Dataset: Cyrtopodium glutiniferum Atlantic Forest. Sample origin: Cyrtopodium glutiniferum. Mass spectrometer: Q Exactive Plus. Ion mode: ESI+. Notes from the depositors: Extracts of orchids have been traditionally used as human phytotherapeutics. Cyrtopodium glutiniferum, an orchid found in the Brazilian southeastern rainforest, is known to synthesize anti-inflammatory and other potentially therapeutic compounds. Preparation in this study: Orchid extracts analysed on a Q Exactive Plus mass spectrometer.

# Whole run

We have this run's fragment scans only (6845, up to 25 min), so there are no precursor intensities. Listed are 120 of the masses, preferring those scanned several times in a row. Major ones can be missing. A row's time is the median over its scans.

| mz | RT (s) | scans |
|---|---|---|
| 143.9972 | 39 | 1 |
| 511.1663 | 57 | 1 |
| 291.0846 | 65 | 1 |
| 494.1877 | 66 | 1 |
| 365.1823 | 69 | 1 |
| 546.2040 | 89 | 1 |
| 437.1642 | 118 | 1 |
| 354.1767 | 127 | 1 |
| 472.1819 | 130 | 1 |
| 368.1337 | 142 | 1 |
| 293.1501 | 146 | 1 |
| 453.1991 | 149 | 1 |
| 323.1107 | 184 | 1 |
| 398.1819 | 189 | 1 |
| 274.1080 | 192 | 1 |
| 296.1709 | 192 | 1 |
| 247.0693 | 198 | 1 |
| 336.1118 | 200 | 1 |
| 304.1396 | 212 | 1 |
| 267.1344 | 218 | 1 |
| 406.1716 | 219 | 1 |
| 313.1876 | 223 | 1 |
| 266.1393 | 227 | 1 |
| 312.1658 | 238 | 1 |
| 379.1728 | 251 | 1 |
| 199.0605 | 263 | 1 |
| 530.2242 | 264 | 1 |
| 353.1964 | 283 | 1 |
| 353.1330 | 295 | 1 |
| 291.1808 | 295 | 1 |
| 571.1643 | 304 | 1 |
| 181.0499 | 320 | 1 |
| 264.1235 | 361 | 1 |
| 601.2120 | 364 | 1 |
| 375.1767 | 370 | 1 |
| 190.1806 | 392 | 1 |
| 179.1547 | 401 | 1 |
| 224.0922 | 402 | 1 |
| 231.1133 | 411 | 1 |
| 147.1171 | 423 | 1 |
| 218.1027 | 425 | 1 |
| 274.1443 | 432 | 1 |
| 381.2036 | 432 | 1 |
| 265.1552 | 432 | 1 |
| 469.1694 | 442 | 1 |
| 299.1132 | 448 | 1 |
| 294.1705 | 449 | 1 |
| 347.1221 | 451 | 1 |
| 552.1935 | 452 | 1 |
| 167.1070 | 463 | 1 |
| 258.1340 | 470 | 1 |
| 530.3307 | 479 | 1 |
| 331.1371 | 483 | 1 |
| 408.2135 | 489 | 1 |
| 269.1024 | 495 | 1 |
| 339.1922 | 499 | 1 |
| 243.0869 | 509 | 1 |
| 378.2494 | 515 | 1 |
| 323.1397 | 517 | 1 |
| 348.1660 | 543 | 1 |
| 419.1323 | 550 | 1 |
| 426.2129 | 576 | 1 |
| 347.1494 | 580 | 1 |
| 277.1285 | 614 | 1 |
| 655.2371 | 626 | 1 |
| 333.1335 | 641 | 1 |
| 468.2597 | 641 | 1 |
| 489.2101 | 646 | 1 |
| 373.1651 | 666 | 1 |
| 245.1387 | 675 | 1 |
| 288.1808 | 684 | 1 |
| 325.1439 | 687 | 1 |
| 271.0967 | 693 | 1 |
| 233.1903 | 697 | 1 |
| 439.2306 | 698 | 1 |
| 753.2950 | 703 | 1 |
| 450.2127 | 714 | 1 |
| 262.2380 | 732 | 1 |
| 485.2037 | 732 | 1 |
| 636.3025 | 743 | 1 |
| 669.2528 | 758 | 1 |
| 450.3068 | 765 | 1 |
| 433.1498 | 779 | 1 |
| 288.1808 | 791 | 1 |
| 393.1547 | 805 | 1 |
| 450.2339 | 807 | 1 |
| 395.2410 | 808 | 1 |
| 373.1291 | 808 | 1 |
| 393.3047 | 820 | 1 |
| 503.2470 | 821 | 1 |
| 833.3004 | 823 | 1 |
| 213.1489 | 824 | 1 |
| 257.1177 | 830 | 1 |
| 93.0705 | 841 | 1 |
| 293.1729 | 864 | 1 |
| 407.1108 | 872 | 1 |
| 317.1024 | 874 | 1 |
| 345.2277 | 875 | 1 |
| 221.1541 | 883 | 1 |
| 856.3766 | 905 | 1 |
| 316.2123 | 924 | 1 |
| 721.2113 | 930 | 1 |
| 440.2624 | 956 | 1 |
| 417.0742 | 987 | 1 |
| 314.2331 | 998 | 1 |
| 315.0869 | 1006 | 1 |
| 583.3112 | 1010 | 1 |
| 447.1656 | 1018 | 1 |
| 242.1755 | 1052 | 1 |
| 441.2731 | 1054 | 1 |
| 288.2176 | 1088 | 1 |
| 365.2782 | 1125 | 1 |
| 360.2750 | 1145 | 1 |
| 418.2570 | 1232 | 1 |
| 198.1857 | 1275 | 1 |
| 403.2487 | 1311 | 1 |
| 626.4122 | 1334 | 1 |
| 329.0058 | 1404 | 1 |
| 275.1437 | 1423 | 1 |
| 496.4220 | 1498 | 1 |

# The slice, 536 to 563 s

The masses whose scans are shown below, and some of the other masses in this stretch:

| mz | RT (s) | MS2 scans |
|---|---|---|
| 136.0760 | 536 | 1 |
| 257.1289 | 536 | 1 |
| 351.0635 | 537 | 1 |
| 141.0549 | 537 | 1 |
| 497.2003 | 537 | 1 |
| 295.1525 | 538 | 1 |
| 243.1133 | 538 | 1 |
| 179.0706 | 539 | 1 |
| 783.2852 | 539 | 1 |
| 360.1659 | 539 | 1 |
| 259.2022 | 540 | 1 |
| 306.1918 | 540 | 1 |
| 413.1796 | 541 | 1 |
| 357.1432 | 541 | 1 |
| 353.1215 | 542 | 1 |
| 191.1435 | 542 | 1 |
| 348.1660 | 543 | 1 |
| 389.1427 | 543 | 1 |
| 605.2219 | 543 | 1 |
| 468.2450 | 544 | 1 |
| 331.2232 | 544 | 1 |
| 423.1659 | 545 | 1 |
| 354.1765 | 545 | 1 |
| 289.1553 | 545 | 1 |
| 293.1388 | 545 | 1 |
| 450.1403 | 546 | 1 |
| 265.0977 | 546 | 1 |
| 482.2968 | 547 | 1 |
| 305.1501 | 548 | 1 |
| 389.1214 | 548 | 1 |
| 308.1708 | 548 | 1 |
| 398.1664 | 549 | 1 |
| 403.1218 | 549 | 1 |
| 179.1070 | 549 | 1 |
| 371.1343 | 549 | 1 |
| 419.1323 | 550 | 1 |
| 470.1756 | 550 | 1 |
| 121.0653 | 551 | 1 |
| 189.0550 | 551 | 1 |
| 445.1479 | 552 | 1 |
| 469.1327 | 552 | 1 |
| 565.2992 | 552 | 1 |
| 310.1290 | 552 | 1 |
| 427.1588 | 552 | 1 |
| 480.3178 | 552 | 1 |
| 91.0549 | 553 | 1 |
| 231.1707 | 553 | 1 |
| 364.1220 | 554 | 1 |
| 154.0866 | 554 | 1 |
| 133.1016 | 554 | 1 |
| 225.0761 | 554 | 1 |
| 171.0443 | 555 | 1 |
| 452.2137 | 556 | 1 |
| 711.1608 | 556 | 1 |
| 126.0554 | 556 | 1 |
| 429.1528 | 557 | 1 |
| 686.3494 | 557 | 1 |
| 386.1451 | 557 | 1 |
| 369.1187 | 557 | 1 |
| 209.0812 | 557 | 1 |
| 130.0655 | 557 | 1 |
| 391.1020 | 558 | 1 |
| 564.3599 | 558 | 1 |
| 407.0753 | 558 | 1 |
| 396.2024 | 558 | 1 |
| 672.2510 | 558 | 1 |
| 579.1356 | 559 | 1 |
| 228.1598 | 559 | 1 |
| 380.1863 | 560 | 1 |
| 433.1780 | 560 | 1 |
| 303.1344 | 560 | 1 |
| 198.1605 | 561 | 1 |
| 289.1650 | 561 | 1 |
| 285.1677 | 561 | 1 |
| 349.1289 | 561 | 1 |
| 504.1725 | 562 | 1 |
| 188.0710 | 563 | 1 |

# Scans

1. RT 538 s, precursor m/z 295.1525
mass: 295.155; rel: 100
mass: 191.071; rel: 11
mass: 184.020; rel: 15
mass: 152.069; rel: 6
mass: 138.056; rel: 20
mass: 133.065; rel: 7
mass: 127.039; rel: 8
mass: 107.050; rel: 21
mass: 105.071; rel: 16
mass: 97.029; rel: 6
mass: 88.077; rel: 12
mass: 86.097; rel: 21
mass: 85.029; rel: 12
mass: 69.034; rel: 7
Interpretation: Fragments with one fitting formula: 127.039 C6H7O3+, 105.071 C8H9+, 97.029 C5H5O2+, 88.077 C4H10NO+, 86.097 C5H12N+, 85.029 C4H5O2+, 69.034 C4H5O+.

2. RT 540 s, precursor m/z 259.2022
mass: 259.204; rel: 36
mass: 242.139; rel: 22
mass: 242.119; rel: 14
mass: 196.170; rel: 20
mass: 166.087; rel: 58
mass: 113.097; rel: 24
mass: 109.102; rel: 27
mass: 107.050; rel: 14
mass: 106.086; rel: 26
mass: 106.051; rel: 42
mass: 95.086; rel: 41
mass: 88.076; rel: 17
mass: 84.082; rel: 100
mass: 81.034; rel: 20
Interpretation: Ion C13H27N2O3+, likely [M+H]+ of C13H26N2O3; structure open. Estimated probability 0.82.
Annotated peaks:
  81.034 C5H5O+
  84.082 C5H10N+
  88.076 C4H10NO+
  95.086 C7H11+
  106.051 C3H8NO3+
  106.086 C4H12NO2+
  107.050 C7H7O+
  109.102 C8H13+
  113.097 C7H13O+
  196.170 C12H22NO+
  259.204 C13H27N2O3+ precursor

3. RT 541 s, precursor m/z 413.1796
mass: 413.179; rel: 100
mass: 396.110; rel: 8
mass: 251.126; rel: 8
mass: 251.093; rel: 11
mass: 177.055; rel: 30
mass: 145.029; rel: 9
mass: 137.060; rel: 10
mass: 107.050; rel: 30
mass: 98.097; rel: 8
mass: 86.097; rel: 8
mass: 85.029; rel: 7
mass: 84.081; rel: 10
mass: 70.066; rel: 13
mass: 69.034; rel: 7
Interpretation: Fragments with one fitting formula: 137.060 C8H9O2+, 107.050 C7H7O+, 98.097 C6H12N+, 86.097 C5H12N+, 85.029 C4H5O2+, 84.081 C5H10N+, 70.066 C4H8N+.

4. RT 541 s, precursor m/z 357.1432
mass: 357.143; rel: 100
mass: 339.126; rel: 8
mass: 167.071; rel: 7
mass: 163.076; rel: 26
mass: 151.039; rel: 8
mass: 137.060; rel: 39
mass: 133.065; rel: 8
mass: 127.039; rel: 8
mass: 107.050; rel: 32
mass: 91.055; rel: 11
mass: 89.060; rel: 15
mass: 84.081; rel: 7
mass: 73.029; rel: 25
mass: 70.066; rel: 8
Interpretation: Best ion formula, uncertain: C17H22N2NaO5+. This ion alone may not settle the call. Estimated probability 0.88.
Annotated peaks:
  70.066 C4H8N+
  73.029 C3H5O2+
  84.081 C5H10N+
  91.055 C7H7+
  107.050 C7H7O+
  127.039 C6H7O3+
  133.065 C9H9O+
  137.060 C8H9O2+
  163.076 C10H11O2+
  167.071 C9H11O3+
  357.143 C17H22N2NaO5+ precursor

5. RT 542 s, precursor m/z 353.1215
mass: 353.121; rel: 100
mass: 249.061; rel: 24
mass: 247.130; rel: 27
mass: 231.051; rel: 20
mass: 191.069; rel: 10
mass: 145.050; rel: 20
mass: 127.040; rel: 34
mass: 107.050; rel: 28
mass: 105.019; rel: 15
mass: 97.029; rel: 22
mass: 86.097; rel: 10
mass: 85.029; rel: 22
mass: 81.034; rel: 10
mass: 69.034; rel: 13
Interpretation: Mass differences fit C6H10O5 to 191.069. Fragments with one fitting formula: 145.050 C6H9O4+, 127.040 C6H7O3+, 107.050 C7H7O+, 105.019 C3H5O4+, 97.029 C5H5O2+, 86.097 C5H12N+, 85.029 C4H5O2+.

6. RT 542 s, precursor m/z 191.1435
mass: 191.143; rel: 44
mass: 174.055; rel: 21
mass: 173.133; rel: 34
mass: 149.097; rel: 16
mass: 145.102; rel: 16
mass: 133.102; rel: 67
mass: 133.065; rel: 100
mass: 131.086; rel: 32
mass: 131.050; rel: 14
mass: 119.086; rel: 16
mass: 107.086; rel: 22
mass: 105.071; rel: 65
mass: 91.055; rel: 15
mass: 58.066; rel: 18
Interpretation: Ion formula C13H19O+; adduct and structure open. Estimated probability 1.00.
Annotated peaks:
  91.055 C7H7+
  105.071 C8H9+
  107.086 C8H11+
  119.086 C9H11+
  131.086 C10H11+
  133.065 C9H9O+
  133.102 C10H13+
  145.102 C11H13+
  149.097 C10H13O+
  173.133 C13H17+
  191.143 C13H19O+ precursor

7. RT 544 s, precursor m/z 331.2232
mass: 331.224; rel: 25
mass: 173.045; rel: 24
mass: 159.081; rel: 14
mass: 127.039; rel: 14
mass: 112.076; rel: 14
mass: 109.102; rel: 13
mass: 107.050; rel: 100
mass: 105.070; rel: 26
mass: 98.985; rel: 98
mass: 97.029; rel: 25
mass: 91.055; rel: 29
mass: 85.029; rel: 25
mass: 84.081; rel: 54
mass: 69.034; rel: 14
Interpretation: Fragments with one fitting formula: 127.039 C6H7O3+, 112.076 C6H10NO+, 109.102 C8H13+, 107.050 C7H7O+, 105.070 C8H9+, 97.029 C5H5O2+, 91.055 C7H7+, 85.029 C4H5O2+, 84.081 C5H10N+, 69.034 C4H5O+.

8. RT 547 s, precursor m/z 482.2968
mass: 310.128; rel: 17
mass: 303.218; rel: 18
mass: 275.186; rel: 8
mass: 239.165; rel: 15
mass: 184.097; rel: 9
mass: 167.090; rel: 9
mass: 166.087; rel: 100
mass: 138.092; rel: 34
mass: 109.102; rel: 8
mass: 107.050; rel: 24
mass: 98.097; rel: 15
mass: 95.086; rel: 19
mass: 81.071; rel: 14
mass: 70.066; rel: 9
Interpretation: Tentative formulas, best first: C22H44NO10+ 0.85. If C22H44NO10+: peaks explained: 303.218 C16H31O5+, 275.186 C14H27O5+, 239.165 C14H23O3+, 184.097 C9H14NO3+, 166.087 C9H12NO2+, 109.102 C8H13+, 107.050 C7H7O+, 95.086 C7H11+, 81.071 C6H9+.

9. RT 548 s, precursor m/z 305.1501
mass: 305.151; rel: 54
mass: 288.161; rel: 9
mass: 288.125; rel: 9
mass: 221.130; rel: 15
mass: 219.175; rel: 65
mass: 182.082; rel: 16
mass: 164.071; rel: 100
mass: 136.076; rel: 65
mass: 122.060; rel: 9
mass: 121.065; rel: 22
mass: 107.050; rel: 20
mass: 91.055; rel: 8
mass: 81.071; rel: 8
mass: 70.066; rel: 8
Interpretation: Best ion formula, uncertain: C16H21N2O4+. Estimated probability 0.89.
Annotated peaks:
  70.066 C4H8N+
  81.071 C6H9+
  91.055 C7H7+
  107.050 C7H7O+
  121.065 C8H9O+
  122.060 C7H8NO+
  136.076 C8H10NO+
  164.071 C9H10NO2+
  182.082 C9H12NO3+
  221.130 C12H17N2O2+
  288.125 C16H18NO4+
  305.151 C16H21N2O4+ precursor

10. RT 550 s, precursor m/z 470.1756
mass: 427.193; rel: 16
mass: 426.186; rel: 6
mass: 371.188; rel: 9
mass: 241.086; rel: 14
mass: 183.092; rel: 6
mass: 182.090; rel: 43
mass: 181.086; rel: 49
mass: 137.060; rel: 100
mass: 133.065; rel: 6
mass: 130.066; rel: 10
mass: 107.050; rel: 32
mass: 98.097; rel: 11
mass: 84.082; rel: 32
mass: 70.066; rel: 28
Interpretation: Fragments with one fitting formula: 130.066 C9H8N+, 107.050 C7H7O+, 98.097 C6H12N+, 84.082 C5H10N+.

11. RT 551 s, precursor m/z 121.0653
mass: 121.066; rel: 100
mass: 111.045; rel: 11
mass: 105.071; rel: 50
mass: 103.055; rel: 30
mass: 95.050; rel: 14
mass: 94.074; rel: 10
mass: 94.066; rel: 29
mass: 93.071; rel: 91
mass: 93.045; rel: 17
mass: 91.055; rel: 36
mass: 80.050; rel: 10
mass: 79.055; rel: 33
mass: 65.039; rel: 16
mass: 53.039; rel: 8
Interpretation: Ion formula C8H9O+; adduct and structure open. Estimated probability 1.00. Class: Benzene and substituted derivatives.
Annotated peaks:
  53.039 C4H5+
  65.039 C5H5+
  79.055 C6H7+
  91.055 C7H7+
  93.071 C7H9+
  95.050 C6H7O+
  103.055 C8H7+
  121.066 C8H9O+ precursor

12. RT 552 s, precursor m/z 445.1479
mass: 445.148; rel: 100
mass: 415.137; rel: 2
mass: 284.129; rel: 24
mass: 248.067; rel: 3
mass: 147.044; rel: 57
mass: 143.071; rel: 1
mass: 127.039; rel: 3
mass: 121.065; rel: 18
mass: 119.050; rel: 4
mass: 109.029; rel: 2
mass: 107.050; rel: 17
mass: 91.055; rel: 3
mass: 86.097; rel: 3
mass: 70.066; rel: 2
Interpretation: Ion C21H26NaO9+, likely [M+Na]+ of C21H26O9; structure open. Estimated probability 0.79.
Ranked candidates for C21H26O9 [M+Na]+:
  COc1cc(C(O)C(CO)Oc2c(OC)cc(C(=O)CCO)cc2OC)ccc1O: 13%
  other: 87%
Annotated peaks:
  91.055 C7H7+
  107.050 C7H7O+
  119.050 C8H7O+
  121.065 C8H9O+
  127.039 C6H7O3+
  147.044 C9H7O2+
  445.148 C21H26NaO9+ precursor

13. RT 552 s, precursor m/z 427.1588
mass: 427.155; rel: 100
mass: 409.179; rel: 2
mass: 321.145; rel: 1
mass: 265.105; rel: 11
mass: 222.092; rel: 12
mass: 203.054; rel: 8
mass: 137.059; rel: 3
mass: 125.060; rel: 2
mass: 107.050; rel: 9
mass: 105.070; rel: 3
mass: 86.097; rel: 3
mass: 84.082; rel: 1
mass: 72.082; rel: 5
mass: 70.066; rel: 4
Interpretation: Fragments with one fitting formula: 107.050 C7H7O+, 105.070 C8H9+, 86.097 C5H12N+, 84.082 C5H10N+, 72.082 C4H10N+, 70.066 C4H8N+.

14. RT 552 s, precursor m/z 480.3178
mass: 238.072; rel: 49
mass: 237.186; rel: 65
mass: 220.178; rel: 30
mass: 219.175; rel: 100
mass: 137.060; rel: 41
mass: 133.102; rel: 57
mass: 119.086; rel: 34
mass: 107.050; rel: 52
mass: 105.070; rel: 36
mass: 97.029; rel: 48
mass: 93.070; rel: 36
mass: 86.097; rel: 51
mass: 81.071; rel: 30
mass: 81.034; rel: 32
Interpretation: Best ion formula, uncertain: C23H46NO9+. A better scan would help confirm this. Estimated probability 0.86.
Annotated peaks:
  81.034 C5H5O+
  81.071 C6H9+
  93.070 C7H9+
  97.029 C5H5O2+
  105.070 C8H9+
  107.050 C7H7O+
  119.086 C9H11+
  133.102 C10H13+
  137.060 C8H9O2+
  219.175 C15H23O+
  237.186 C15H25O2+
  238.072 C11H12NO5+

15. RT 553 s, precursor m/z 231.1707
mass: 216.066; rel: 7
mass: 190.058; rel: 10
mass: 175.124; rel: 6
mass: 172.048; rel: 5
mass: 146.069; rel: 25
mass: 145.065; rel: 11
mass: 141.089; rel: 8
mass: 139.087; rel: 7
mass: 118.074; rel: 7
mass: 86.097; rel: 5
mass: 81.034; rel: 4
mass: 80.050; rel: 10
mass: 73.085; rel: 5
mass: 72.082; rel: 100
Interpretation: Ion C11H23N2O3+, likely [M+H]+ of C11H22N2O3; structure open. Estimated probability 0.85. Class: Carboxylic acids and derivatives.
Ranked candidates for C11H22N2O3 [M+H]+:
  Valylleucine, CC(C)CC(NC(=O)C(N)C(C)C)C(=O)O: 8%
  ValylIsoleucine, CCC(C)C(NC(=O)C(N)C(C)C)C(=O)O: 6%
  other: 86%
Annotated peaks:
  72.082 C4H10N+
  80.050 C5H6N+
  81.034 C5H5O+
  86.097 C5H12N+

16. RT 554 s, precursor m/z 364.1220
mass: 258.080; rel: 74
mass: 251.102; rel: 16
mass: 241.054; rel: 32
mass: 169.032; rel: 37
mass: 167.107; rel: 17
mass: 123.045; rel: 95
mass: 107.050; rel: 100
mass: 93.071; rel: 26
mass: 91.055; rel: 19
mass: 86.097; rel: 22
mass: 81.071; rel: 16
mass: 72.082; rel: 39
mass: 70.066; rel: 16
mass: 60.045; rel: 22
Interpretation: Fragments with one fitting formula: 123.045 C7H7O2+, 107.050 C7H7O+, 93.071 C7H9+, 91.055 C7H7+, 86.097 C5H12N+, 81.071 C6H9+, 72.082 C4H10N+, 70.066 C4H8N+.

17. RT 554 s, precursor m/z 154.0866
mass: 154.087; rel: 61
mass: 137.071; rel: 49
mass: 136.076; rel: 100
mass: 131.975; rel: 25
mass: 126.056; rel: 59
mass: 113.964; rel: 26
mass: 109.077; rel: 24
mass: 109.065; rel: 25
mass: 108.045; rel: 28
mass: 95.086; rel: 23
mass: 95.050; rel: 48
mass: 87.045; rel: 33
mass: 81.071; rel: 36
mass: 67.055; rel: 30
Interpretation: Ion C8H12NO2+, likely [M+H]+ of C8H11NO2; structure open. Estimated probability 0.84.
Annotated peaks:
  67.055 C5H7+
  81.071 C6H9+
  87.045 C4H7O2+
  95.050 C6H7O+
  95.086 C7H11+
  108.045 C6H6NO+
  109.065 C7H9O+
  126.056 C6H8NO2+
  136.076 C8H10NO+
  154.087 C8H12NO2+ precursor

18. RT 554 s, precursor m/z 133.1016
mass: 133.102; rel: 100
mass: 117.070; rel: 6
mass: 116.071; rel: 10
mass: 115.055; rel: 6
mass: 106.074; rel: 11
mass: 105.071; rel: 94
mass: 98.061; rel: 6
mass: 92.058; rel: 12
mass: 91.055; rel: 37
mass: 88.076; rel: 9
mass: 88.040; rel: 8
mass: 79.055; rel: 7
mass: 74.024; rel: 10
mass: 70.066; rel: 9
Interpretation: Ion formula C10H13+; adduct and structure open. Estimated probability 1.00. Class: Benzene and substituted derivatives.
Annotated peaks:
  79.055 C6H7+
  91.055 C7H7+
  105.071 C8H9+
  117.070 C9H9+
  133.102 C10H13+ precursor

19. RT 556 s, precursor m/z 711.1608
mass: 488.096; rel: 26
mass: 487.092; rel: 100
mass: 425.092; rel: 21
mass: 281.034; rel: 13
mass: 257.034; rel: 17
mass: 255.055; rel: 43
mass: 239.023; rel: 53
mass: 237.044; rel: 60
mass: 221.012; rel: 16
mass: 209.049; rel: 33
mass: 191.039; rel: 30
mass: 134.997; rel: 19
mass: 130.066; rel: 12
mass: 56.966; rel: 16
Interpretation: Fragments with one fitting formula: 130.066 C9H8N+.

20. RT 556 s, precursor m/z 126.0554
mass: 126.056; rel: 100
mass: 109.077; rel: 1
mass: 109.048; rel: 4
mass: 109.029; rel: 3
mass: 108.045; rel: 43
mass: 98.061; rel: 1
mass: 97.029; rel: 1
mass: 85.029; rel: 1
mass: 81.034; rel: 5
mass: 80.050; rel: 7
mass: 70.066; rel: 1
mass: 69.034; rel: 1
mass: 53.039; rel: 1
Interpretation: Ion formula C6H8NO2+; adduct and structure open. Possibly formed in the source. Estimated probability 1.00.
Annotated peaks:
  80.050 C5H6N+
  81.034 C5H5O+
  108.045 C6H6NO+
  109.029 C6H5O2+
  126.056 C6H8NO2+ precursor

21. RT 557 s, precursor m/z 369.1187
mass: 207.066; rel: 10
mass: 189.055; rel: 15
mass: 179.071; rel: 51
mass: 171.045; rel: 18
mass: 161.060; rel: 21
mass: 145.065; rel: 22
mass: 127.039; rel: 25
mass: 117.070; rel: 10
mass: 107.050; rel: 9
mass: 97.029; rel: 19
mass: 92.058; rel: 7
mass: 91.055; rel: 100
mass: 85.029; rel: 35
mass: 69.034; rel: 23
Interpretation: Ion formula C17H21O9+; adduct and structure open. Estimated probability 0.99.
Annotated peaks:
  69.034 C4H5O+
  85.029 C4H5O2+
  91.055 C7H7+
  97.029 C5H5O2+
  107.050 C7H7O+
  117.070 C9H9+
  127.039 C6H7O3+
  145.065 C10H9O+
  161.060 C10H9O2+
  171.045 C11H7O2+
  179.071 C10H11O3+
  189.055 C11H9O3+
  207.066 C11H11O4+

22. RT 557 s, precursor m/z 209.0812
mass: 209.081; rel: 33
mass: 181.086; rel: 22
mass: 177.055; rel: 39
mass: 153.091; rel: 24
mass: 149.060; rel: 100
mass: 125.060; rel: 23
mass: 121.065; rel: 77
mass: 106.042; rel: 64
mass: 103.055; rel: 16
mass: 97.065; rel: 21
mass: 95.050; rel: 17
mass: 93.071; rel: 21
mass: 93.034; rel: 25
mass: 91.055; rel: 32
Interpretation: Ion formula C11H13O4+; adduct and structure open. Estimated probability 1.00.
Annotated peaks:
  91.055 C7H7+
  93.034 C6H5O+
  93.071 C7H9+
  95.050 C6H7O+
  97.065 C6H9O+
  103.055 C8H7+
  106.042 C7H6O+•
  121.065 C8H9O+
  125.060 C7H9O2+
  149.060 C9H9O2+
  153.091 C9H13O2+
  177.055 C10H9O3+
  181.086 C10H13O3+
  209.081 C11H13O4+ precursor

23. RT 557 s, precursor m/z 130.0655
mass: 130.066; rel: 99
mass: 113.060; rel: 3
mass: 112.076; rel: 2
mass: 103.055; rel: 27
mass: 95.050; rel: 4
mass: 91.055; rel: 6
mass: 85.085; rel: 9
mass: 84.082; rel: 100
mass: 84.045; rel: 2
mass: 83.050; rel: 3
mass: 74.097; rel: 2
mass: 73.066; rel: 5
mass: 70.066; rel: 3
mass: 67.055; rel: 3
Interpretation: Best ion formula, uncertain: C9H8N+. The call may need more than this one scan.

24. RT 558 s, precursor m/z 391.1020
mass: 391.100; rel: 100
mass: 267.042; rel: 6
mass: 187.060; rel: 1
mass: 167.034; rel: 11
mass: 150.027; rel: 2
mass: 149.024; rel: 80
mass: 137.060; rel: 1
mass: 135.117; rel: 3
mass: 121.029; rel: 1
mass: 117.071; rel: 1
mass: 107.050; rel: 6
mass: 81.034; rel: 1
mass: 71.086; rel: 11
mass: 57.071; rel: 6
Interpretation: Ion C17H20NaO9+, likely [M+Na]+ of C17H20O9; structure open. This ion alone may not settle the call. Estimated probability 0.79.
Annotated peaks:
  57.071 C4H9+
  71.086 C5H11+
  107.050 C7H7O+
  149.024 C8H5O3+
  167.034 C8H7O4+
  391.100 C17H20NaO9+ precursor

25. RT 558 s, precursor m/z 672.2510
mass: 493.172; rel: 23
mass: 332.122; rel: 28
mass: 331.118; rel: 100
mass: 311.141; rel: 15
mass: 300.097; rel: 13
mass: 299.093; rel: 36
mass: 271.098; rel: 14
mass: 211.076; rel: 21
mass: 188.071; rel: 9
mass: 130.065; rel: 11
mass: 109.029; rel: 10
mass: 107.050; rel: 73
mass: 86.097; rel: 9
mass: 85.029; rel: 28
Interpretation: Ion C30H42NO16+, likely [M+NH4]+ of C30H38O16; structure open. Estimated probability 0.96. Class: Organooxygen compounds.
Annotated peaks:
  85.029 C4H5O2+
  107.050 C7H7O+
  109.029 C6H5O2+
  188.071 C11H10NO2+
  211.076 C14H11O2+
  271.098 C16H15O4+
  299.093 C17H15O5+
  493.172 C24H29O11+

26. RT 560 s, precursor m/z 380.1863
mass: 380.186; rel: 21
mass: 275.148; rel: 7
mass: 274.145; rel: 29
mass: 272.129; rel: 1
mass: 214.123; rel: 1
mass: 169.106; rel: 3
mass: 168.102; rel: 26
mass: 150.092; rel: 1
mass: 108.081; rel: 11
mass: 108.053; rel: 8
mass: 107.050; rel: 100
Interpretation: Ion formula C23H26NO4+; adduct and structure open. Estimated probability 0.94.
Annotated peaks:
  107.050 C7H7O+
  108.081 C7H10N+
  168.102 C9H14NO2+
  274.145 C16H20NO3+
  380.186 C23H26NO4+ precursor

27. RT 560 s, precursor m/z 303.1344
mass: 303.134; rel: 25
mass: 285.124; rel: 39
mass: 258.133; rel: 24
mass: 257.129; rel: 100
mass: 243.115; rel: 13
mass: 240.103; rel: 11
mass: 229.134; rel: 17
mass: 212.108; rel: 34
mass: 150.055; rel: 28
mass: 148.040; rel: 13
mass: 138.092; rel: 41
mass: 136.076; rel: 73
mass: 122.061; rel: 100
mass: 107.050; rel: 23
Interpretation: Ion C16H19N2O4+, likely [M+H]+ of C16H18N2O4; structure open. Estimated probability 0.95.
Annotated peaks:
  107.050 C7H7O+
  122.061 C7H8NO+
  136.076 C8H10NO+
  138.092 C8H12NO+
  148.040 C8H6NO2+
  150.055 C8H8NO2+
  212.108 C14H14NO+
  229.134 C14H17N2O+
  240.103 C15H14NO2+
  243.115 C14H15N2O2+
  257.129 C15H17N2O2+
  285.124 C16H17N2O3+
  303.134 C16H19N2O4+ precursor

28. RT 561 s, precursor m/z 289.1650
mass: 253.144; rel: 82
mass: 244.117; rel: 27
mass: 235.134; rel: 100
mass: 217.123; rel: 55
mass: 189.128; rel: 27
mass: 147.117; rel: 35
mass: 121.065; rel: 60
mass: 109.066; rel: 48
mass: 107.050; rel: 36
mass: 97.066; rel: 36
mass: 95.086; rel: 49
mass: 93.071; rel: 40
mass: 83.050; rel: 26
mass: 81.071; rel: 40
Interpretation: Ion C14H25O6+, likely [M+H]+ of C14H24O6; structure open. Estimated probability 0.93.
Ranked candidates for C14H24O6 [M+H]+:
  3,10-dihydroxy-4,9-dimethyldodec-6-enedioic acid, CC(CC=CCC(C)C(O)CC(=O)O)C(O)CC(=O)O: 26%
  other: 74%
Annotated peaks:
  81.071 C6H9+
  83.050 C5H7O+
  93.071 C7H9+
  95.086 C7H11+
  97.066 C6H9O+
  107.050 C7H7O+
  109.066 C7H9O+
  121.065 C8H9O+
  147.117 C11H15+
  189.128 C13H17O+
  217.123 C14H17O2+
  235.134 C14H19O3+

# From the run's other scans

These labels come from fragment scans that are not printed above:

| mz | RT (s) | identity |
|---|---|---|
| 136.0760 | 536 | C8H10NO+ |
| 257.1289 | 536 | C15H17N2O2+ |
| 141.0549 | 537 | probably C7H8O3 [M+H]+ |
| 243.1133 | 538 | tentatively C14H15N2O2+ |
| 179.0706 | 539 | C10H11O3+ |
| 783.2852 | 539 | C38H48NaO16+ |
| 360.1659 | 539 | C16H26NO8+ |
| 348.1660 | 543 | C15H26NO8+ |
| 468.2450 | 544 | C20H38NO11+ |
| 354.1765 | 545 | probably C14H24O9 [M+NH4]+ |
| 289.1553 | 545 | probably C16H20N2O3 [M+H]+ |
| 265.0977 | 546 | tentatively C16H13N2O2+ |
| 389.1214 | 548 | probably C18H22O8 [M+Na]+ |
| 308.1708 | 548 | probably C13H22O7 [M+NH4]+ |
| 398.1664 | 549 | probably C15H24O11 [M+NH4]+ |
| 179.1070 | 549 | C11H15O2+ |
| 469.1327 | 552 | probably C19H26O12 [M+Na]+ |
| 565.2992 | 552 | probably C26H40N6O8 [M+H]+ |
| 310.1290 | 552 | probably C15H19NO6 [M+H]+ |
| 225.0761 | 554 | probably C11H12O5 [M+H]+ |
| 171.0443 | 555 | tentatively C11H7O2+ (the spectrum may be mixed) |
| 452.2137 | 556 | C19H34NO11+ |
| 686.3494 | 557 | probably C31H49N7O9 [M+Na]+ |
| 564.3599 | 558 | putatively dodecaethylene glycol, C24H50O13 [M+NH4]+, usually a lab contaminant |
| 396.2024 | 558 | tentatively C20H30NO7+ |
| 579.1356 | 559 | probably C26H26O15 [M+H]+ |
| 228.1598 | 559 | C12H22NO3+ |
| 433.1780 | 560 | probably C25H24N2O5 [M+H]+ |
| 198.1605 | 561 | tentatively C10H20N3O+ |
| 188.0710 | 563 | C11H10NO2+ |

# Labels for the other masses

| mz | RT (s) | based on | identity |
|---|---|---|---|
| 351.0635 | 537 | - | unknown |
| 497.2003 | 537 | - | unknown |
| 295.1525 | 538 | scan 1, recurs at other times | unknown (perhaps background, or a peak's tail) |
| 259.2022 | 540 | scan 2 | probably C13H26N2O3 [M+H]+ |
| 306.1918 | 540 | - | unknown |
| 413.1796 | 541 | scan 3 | unknown |
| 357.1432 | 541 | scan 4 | tentatively C17H22N2NaO5+ |
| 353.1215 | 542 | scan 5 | unknown |
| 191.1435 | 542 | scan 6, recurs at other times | C13H19O+ (perhaps background, or a peak's tail) |
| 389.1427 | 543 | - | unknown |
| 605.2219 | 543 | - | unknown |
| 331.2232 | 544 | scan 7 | unknown |
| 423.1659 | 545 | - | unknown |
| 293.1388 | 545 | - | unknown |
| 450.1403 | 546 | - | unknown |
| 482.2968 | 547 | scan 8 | unknown |
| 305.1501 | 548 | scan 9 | tentatively C16H21N2O4+ |
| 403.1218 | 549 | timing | probably [M+Na]+ of the molecule that gives 398.1664 (C15H24O11) |
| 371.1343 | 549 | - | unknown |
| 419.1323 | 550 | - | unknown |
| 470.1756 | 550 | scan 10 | unknown |
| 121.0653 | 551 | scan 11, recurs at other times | C8H9O+ (perhaps background, or a peak's tail) |
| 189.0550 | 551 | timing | probably [M+H-2H2O]+ of the molecule that gives 225.0761 (C11H12O5) |
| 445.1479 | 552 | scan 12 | probably C21H26O9 [M+Na]+ |
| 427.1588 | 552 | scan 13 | unknown |
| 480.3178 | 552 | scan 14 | tentatively C23H46NO9+ |
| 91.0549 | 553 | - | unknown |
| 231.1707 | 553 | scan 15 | probably C11H22N2O3 [M+H]+ |
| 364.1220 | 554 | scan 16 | unknown |
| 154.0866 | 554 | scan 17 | probably C8H11NO2 [M+H]+ |
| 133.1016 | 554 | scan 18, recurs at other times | C10H13+ (perhaps background, or a peak's tail) |
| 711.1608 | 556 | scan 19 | unknown |
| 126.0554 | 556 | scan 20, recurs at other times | C6H8NO2+ (perhaps background, or a peak's tail) |
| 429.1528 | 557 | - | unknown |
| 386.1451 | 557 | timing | probably [M+NH4]+ of the molecule that gives 391.1020 (C17H20O9) |
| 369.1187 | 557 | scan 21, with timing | probably [M+H]+ of the molecule that gives 391.1020 (C17H20O9) |
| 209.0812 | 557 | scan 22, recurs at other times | C11H13O4+ (perhaps background, or a peak's tail) |
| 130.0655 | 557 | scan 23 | tentatively C9H8N+ |
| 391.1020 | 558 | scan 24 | probably C17H20O9 [M+Na]+ |
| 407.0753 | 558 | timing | probably [M+K]+ of the molecule that gives 391.1020 (C17H20O9) |
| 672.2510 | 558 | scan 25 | probably C30H38O16 [M+NH4]+ |
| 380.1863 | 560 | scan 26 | C23H26NO4+ |
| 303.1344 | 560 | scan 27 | probably C16H18N2O4 [M+H]+ |
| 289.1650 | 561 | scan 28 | probably C14H24O6 [M+H]+ |
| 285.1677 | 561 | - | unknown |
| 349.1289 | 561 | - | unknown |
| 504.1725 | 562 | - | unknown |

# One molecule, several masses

- At 549 s, 2 masses probably come from one molecule, C15H24O11: 398.1664 [M+NH4]+ and 403.1218 [M+Na]+.
- At 554 s, 2 masses probably come from one molecule, C11H12O5: 225.0761 [M+H]+ and 189.0550 [M+H-2H2O]+.
- At 558 s, 4 masses probably come from one molecule, C17H20O9: 391.1020 [M+Na]+, 369.1187 [M+H]+, 386.1451 [M+NH4]+ and 407.0753 [M+K]+.